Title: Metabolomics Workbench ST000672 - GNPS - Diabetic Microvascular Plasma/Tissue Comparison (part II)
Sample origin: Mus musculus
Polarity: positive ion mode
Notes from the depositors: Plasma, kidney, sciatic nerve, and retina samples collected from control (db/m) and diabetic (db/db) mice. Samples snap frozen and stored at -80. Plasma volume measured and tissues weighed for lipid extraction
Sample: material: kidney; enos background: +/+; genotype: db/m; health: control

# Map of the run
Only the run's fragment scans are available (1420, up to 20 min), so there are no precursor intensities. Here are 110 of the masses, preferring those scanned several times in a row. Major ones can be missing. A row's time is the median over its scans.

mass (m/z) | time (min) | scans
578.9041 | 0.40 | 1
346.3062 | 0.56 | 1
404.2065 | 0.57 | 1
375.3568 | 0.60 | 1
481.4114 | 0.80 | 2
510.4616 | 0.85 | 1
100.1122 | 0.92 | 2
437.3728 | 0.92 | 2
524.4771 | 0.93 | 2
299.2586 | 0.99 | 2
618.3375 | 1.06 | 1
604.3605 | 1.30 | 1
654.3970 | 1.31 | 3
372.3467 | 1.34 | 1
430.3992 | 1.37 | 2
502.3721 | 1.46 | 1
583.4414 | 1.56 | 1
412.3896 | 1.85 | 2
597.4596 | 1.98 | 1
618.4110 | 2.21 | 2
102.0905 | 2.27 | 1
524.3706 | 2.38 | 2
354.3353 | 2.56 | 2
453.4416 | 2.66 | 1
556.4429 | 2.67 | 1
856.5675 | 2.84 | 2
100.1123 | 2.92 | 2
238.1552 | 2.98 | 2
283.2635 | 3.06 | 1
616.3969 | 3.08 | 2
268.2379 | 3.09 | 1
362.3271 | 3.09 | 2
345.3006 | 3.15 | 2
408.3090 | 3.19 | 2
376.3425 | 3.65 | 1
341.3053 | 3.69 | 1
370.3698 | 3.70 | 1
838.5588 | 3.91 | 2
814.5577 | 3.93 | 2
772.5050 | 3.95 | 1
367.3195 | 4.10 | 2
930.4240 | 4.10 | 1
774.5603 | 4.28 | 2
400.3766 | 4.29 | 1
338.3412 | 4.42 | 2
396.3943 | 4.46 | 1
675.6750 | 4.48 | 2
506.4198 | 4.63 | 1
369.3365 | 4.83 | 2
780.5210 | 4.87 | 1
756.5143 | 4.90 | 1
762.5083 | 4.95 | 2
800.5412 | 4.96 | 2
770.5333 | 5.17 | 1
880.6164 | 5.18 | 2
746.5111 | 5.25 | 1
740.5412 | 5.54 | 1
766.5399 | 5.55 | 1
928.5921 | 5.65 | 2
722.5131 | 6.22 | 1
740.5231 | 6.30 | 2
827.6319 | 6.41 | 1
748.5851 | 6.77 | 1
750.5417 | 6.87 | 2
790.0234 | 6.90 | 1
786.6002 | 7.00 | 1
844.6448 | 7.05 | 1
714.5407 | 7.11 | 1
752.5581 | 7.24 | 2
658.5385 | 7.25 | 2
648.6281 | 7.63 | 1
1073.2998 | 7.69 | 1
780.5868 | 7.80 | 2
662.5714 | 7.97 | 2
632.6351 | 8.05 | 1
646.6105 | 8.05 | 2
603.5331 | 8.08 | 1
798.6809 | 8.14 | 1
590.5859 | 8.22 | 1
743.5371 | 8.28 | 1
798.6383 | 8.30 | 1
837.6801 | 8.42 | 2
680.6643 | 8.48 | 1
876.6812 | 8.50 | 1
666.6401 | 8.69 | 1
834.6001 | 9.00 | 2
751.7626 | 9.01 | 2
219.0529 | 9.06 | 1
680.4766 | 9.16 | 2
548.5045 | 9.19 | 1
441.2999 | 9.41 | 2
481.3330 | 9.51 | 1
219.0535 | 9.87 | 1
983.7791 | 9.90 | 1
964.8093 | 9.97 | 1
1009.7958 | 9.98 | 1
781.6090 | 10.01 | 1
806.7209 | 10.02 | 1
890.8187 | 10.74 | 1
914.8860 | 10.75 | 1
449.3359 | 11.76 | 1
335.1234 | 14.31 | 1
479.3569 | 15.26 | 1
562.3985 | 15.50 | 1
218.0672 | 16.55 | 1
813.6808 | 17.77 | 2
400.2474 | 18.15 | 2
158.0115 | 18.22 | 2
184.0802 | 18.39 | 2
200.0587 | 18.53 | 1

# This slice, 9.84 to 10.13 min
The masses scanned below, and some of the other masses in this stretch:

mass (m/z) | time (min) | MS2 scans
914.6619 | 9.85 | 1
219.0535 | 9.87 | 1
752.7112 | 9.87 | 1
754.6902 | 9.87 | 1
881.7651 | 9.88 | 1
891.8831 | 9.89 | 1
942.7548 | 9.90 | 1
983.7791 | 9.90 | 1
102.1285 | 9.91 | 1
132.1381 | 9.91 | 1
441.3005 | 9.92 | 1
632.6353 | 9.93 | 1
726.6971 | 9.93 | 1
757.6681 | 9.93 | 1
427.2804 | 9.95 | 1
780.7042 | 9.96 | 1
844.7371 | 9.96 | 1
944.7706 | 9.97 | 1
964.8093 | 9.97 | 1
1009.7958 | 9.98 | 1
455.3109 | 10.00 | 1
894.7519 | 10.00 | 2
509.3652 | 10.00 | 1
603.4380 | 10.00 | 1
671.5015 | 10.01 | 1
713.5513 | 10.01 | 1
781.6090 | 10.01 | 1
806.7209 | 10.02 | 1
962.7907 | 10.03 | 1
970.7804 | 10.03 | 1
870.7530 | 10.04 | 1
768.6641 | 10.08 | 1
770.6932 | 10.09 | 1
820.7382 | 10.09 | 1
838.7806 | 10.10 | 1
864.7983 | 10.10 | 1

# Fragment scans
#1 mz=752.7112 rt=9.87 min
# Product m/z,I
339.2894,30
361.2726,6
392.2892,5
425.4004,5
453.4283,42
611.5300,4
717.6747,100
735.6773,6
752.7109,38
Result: The fragments point to diacylglycerol: DG 18:1_26:0, C47H90O5, [M+NH4]+.
Peak assignments:
- 339.2894 = C21H39O3+
- 361.2726 = C23H37O3+
- 425.4004 = C27H53O3+
- 453.4283 = C29H57O3+
- 717.6747 = C47H89O4+ loss of H2O + NH3
- 752.7109 = precursor

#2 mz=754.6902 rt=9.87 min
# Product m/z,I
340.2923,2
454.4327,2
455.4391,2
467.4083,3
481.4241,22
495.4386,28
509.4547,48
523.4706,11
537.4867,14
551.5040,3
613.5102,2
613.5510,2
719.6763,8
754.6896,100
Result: Level 3: TG 43:0 | C46H88O6 | [M+NH4]+.
Peak assignments:
- 467.4083 = C29H55O4+
- 481.4241 = C30H57O4+
- 495.4386 = C31H59O4+
- 509.4547 = C32H61O4+
- 523.4706 = C33H63O4+
- 537.4867 = C34H65O4+
- 551.5040 = C35H67O4+
- 754.6896 = precursor

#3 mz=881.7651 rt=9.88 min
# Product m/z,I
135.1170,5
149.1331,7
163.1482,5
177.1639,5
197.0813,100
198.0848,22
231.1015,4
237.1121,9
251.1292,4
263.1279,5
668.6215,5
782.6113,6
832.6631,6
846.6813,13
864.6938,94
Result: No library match. No confident formula. Small ions: 163.1482 C12H19+, 149.1331 C11H17+.

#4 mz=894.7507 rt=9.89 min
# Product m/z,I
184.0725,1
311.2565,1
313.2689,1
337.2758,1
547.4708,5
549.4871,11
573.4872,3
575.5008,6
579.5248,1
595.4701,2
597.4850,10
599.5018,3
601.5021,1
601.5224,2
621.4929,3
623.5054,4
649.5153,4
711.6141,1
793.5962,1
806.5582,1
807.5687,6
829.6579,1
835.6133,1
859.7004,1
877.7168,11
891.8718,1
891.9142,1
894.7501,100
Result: The ion is C57H100NO6+.

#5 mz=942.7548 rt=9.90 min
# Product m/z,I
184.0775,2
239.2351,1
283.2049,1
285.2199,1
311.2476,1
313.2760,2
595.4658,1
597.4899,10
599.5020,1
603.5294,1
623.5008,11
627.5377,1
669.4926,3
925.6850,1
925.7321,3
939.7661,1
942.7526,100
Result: [M+NH4]+ of TG 58:11, C61H96O6 (rule-based lipid annotation).
Peak assignments:
- 283.2049 = C20H27O+
- 313.2760 = C19H37O3+
- 597.4899 = C39H65O4+
- 599.5020 = C39H67O4+
- 623.5008 = C41H67O4+
- 627.5377 = C41H71O4+
- 669.4926 = C45H65O4+
- 925.7321 = C61H97O6+ loss of NH3
- 942.7526 = precursor

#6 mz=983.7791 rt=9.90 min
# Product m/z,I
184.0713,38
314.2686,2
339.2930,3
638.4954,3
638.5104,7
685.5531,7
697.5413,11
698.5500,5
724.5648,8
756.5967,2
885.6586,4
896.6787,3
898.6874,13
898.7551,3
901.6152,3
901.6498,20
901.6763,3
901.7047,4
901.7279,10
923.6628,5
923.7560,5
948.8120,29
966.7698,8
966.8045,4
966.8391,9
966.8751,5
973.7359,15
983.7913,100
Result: Tentative composition C56H108N2O9P+.

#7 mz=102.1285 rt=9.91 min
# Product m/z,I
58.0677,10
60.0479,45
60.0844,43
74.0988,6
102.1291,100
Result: Tentative composition C6H16N+.

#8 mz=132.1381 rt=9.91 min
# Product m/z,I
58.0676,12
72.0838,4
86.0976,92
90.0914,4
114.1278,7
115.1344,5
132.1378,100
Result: Likely formula C7H17NO ([M+H]+, ion C7H18NO+). Class: Organonitrogen compounds.
Candidates for C7H17NO [M+H]+, with the chance of each:
- N-methyl-N-propylpropan-1-amine oxide, CCC[N+](C)([O-])CCC (in silico): 13%
- other: 87%
Peak assignments:
- 86.0976 = C5H12N+ loss of C2H6O
- 90.0914 = C4H12NO+ loss of C3H6
- 114.1278 = C7H16N+ loss of H2O
- 132.1378 = precursor

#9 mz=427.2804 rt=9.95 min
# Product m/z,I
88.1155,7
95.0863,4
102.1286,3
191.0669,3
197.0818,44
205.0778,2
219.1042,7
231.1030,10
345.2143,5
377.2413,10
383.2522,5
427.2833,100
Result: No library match. No confident formula. Small ions: 102.1286 C6H16N+, 95.0863 C7H11+.

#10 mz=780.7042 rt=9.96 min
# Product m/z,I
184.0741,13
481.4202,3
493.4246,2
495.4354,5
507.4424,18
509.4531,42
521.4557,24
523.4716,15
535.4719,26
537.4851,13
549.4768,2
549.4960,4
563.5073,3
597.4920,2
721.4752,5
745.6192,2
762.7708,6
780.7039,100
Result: triacylglycerol; TG 45:1; C48H90O6; [M+NH4]+. Only the total of carbons and double bonds is known.
Peak assignments:
- 493.4246 = C31H57O4+
- 507.4424 = C32H59O4+
- 521.4557 = C33H61O4+
- 523.4716 = C33H63O4+
- 535.4719 = C34H63O4+
- 563.5073 = C36H67O4+
- 780.7039 = precursor

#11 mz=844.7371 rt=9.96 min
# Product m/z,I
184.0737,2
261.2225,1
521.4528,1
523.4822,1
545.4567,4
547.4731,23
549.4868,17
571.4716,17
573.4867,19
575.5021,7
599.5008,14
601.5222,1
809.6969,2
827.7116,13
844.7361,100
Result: Lipid: TG 50:4 (C53H94O6, [M+NH4]+).
Peak assignments:
- 261.2225 = C18H29O+
- 545.4567 = C35H61O4+
- 547.4731 = C35H63O4+
- 549.4868 = C35H65O4+
- 571.4716 = C37H63O4+
- 573.4867 = C37H65O4+
- 575.5021 = C37H67O4+
- 599.5008 = C39H67O4+
- 601.5222 = C39H69O4+
- 827.7116 = C53H95O6+ loss of NH3
- 844.7361 = precursor

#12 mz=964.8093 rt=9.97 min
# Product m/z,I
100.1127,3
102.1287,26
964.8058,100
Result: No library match. No confident formula. Small ions: 102.1287 C6H16N+, 100.1127 C6H14N+.

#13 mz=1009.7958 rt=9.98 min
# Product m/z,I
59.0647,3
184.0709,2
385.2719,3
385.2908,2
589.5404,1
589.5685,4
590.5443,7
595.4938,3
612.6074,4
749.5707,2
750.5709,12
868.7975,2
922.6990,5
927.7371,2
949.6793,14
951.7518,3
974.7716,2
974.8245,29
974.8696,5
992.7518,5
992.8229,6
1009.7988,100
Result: Tentative composition C65H105N2O6+. This ion alone may not settle the call.

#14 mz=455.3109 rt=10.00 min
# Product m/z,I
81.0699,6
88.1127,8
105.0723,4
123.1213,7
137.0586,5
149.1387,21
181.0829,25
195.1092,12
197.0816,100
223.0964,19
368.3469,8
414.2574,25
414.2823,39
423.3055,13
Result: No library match. No confident formula. Small ions: 88.1127 C5H14N+, 81.0699 C6H9+.

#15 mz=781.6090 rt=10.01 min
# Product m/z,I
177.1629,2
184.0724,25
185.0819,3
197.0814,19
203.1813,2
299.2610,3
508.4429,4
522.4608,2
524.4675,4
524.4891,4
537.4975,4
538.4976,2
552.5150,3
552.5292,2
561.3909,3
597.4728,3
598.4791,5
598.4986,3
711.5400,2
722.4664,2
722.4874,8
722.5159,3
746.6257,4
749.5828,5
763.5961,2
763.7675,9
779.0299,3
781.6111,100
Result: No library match. No confident formula. Mass differences fit CH4O to 749.5828.

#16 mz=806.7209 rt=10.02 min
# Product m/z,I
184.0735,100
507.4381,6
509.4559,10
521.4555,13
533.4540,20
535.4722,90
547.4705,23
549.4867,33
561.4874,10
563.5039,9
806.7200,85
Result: triacylglycerol; TG 47:2; C50H92O6; [M+NH4]+.
Peak assignments:
- 509.4559 = C32H61O4+
- 521.4555 = C33H61O4+
- 535.4722 = C34H63O4+
- 547.4705 = C35H63O4+
- 549.4867 = C35H65O4+
- 561.4874 = C36H65O4+
- 563.5039 = C36H67O4+
- 806.7200 = precursor

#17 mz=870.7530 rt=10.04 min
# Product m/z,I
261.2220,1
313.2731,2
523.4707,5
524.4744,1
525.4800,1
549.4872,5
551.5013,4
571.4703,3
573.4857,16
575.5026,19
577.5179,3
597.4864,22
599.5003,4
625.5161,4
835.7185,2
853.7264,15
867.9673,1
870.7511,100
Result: triacylglycerol; TG 52:5; C55H96O6; [M+NH4]+.
Peak assignments:
- 261.2220 = C18H29O+
- 313.2731 = C19H37O3+
- 523.4707 = C33H63O4+
- 549.4872 = C35H65O4+
- 551.5013 = C35H67O4+
- 571.4703 = C37H63O4+
- 573.4857 = C37H65O4+
- 575.5026 = C37H67O4+
- 577.5179 = C37H69O4+
- 597.4864 = C39H65O4+
- 835.7185 = C55H95O5+ loss of H2O + NH3
- 853.7264 = C55H97O6+ loss of NH3
- 870.7511 = precursor

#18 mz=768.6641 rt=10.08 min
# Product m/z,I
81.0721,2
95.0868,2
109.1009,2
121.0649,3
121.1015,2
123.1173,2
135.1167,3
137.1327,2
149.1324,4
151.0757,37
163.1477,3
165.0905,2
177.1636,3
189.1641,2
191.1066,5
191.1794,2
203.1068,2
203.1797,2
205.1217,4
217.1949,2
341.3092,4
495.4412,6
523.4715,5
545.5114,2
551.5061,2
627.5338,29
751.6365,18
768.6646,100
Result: Likely formula C53H82O2 ([M+NH4]+, ion C53H86NO2+). Class: Prenol lipids.
Candidates for C53H82O2 [M+NH4]+, with the chance of each:
- plastoquinol-9, CC(C)=CCCC(C)=CCCC(C)=CCCC(C)=CCCC(C)=CCCC(C)=CCCC(C)=CCCC(C)=CCCC(C)=CCc1cc(O)c(C)c(C)c1O: 15%
- plastochromanol 8, CC(C)=CCCC(C)=CCCC(C)=CCCC(C)=CCCC(C)=CCCC(C)=CCCC(C)=CCCC(C)=CCCC1(C)CCc2cc(O)c(C)c(C)c2O1: 11%
- CC(C)=CCCC(C)=CCCC(C)=CCCC(C)=CCCC(C)=CCCC(C)=CCCC(C)=CCCC(C)=CCCC(C)=CCCc1cc(O)cc(C)c1O: 3%
- other: 71%
Peak assignments:
- 95.0868 = C7H11+
- 109.1009 = C8H13+
- 121.0649 = C8H9O+
- 121.1015 = C9H13+
- 123.1173 = C9H15+
- 135.1167 = C10H15+
- 137.1327 = C10H17+
- 149.1324 = C11H17+
- 151.0757 = C9H11O2+
- 163.1477 = C12H19+
- 165.0905 = C10H13O2+
- 177.1636 = C13H21+
- 189.1641 = C14H21+
- 191.1066 = C12H15O2+
- 191.1794 = C14H23+
- 203.1068 = C13H15O2+
- 203.1797 = C15H23+
- 205.1217 = C13H17O2+
- 217.1949 = C16H25+
- 545.5114 = C40H65+
- 751.6365 = C53H83O2+ loss of NH3
- 768.6646 = precursor

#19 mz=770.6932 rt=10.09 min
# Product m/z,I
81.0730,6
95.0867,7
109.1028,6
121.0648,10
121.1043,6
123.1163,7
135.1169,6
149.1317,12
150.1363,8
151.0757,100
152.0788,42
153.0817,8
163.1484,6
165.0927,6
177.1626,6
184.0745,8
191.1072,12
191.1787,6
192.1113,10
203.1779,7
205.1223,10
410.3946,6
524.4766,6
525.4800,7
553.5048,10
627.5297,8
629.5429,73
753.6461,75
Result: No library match. No confident formula. Small ions: 165.0927 C10H13O2+, 163.1484 C12H19+, 135.1169 C10H15+, 95.0867 C7H11+.

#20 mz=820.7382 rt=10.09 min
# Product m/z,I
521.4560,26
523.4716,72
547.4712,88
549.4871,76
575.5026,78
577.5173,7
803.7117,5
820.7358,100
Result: [M+NH4]+ of TG 48:2, C51H94O6 (rule-based lipid annotation). Sum composition; the individual chains are not resolved.
Peak assignments:
- 521.4560 = C33H61O4+
- 523.4716 = C33H63O4+
- 547.4712 = C35H63O4+
- 549.4871 = C35H65O4+
- 575.5026 = C37H67O4+
- 577.5173 = C37H69O4+
- 803.7117 = C51H95O6+ loss of NH3
- 820.7358 = precursor

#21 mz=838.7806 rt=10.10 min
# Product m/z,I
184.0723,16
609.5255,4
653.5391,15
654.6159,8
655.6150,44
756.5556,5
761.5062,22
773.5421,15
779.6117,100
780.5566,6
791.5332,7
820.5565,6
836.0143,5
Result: Tentative composition C52H104NO6+. This scan alone may not settle the call.

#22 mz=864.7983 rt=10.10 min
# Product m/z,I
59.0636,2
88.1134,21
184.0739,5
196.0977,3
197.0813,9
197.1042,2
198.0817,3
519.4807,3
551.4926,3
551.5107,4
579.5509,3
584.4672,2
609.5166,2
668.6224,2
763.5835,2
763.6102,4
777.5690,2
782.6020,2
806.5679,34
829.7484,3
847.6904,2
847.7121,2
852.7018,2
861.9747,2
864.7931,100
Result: Tentative composition C54H106NO6+. This scan alone may not settle the call.

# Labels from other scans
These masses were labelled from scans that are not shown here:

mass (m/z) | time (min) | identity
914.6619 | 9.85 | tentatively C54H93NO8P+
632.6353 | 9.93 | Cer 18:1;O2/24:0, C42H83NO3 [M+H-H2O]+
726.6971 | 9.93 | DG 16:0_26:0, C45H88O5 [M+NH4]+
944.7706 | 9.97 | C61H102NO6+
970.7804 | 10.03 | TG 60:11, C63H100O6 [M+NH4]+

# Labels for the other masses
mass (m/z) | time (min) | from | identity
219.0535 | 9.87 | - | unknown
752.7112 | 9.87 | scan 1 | DG 18:1_26:0, C47H90O5 [M+NH4]+
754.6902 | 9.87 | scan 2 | TG 43:0, C46H88O6 [M+NH4]+
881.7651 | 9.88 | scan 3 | unknown
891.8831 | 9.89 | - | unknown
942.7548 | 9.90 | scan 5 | TG 58:11, C61H96O6 [M+NH4]+
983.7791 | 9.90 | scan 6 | tentatively C56H108N2O9P+
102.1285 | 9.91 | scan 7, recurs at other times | tentatively C6H16N+ (perhaps background, or a peak's tail)
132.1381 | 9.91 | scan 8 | probably C7H17NO [M+H]+
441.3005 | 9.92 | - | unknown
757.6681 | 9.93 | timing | probably [M+Na]+ of the molecule that gives 752.7112 (DG 18:1_26:0)
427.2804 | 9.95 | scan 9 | unknown
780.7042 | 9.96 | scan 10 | TG 45:1, C48H90O6 [M+NH4]+
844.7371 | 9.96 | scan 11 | TG 50:4, C53H94O6 [M+NH4]+
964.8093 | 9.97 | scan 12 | unknown
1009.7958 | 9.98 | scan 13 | tentatively C65H105N2O6+
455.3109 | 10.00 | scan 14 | unknown
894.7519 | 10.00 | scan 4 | probably C57H100NO6+
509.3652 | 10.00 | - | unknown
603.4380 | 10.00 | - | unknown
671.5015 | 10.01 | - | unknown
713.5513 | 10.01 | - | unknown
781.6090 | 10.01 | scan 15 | unknown
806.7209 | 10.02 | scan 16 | TG 47:2, C50H92O6 [M+NH4]+
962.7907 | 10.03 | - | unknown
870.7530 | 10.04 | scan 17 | TG 52:5, C55H96O6 [M+NH4]+
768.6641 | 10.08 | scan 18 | probably C53H82O2 [M+NH4]+
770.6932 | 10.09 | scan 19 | unknown
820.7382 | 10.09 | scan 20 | TG 48:2, C51H94O6 [M+NH4]+
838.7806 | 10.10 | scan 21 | tentatively C52H104NO6+
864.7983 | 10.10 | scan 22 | tentatively C54H106NO6+

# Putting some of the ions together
- At 9.87 min, 2 masses probably come from one molecule, DG 18:1_26:0 (C47H90O5): 752.7112 [M+NH4]+ and 757.6681 [M+Na]+.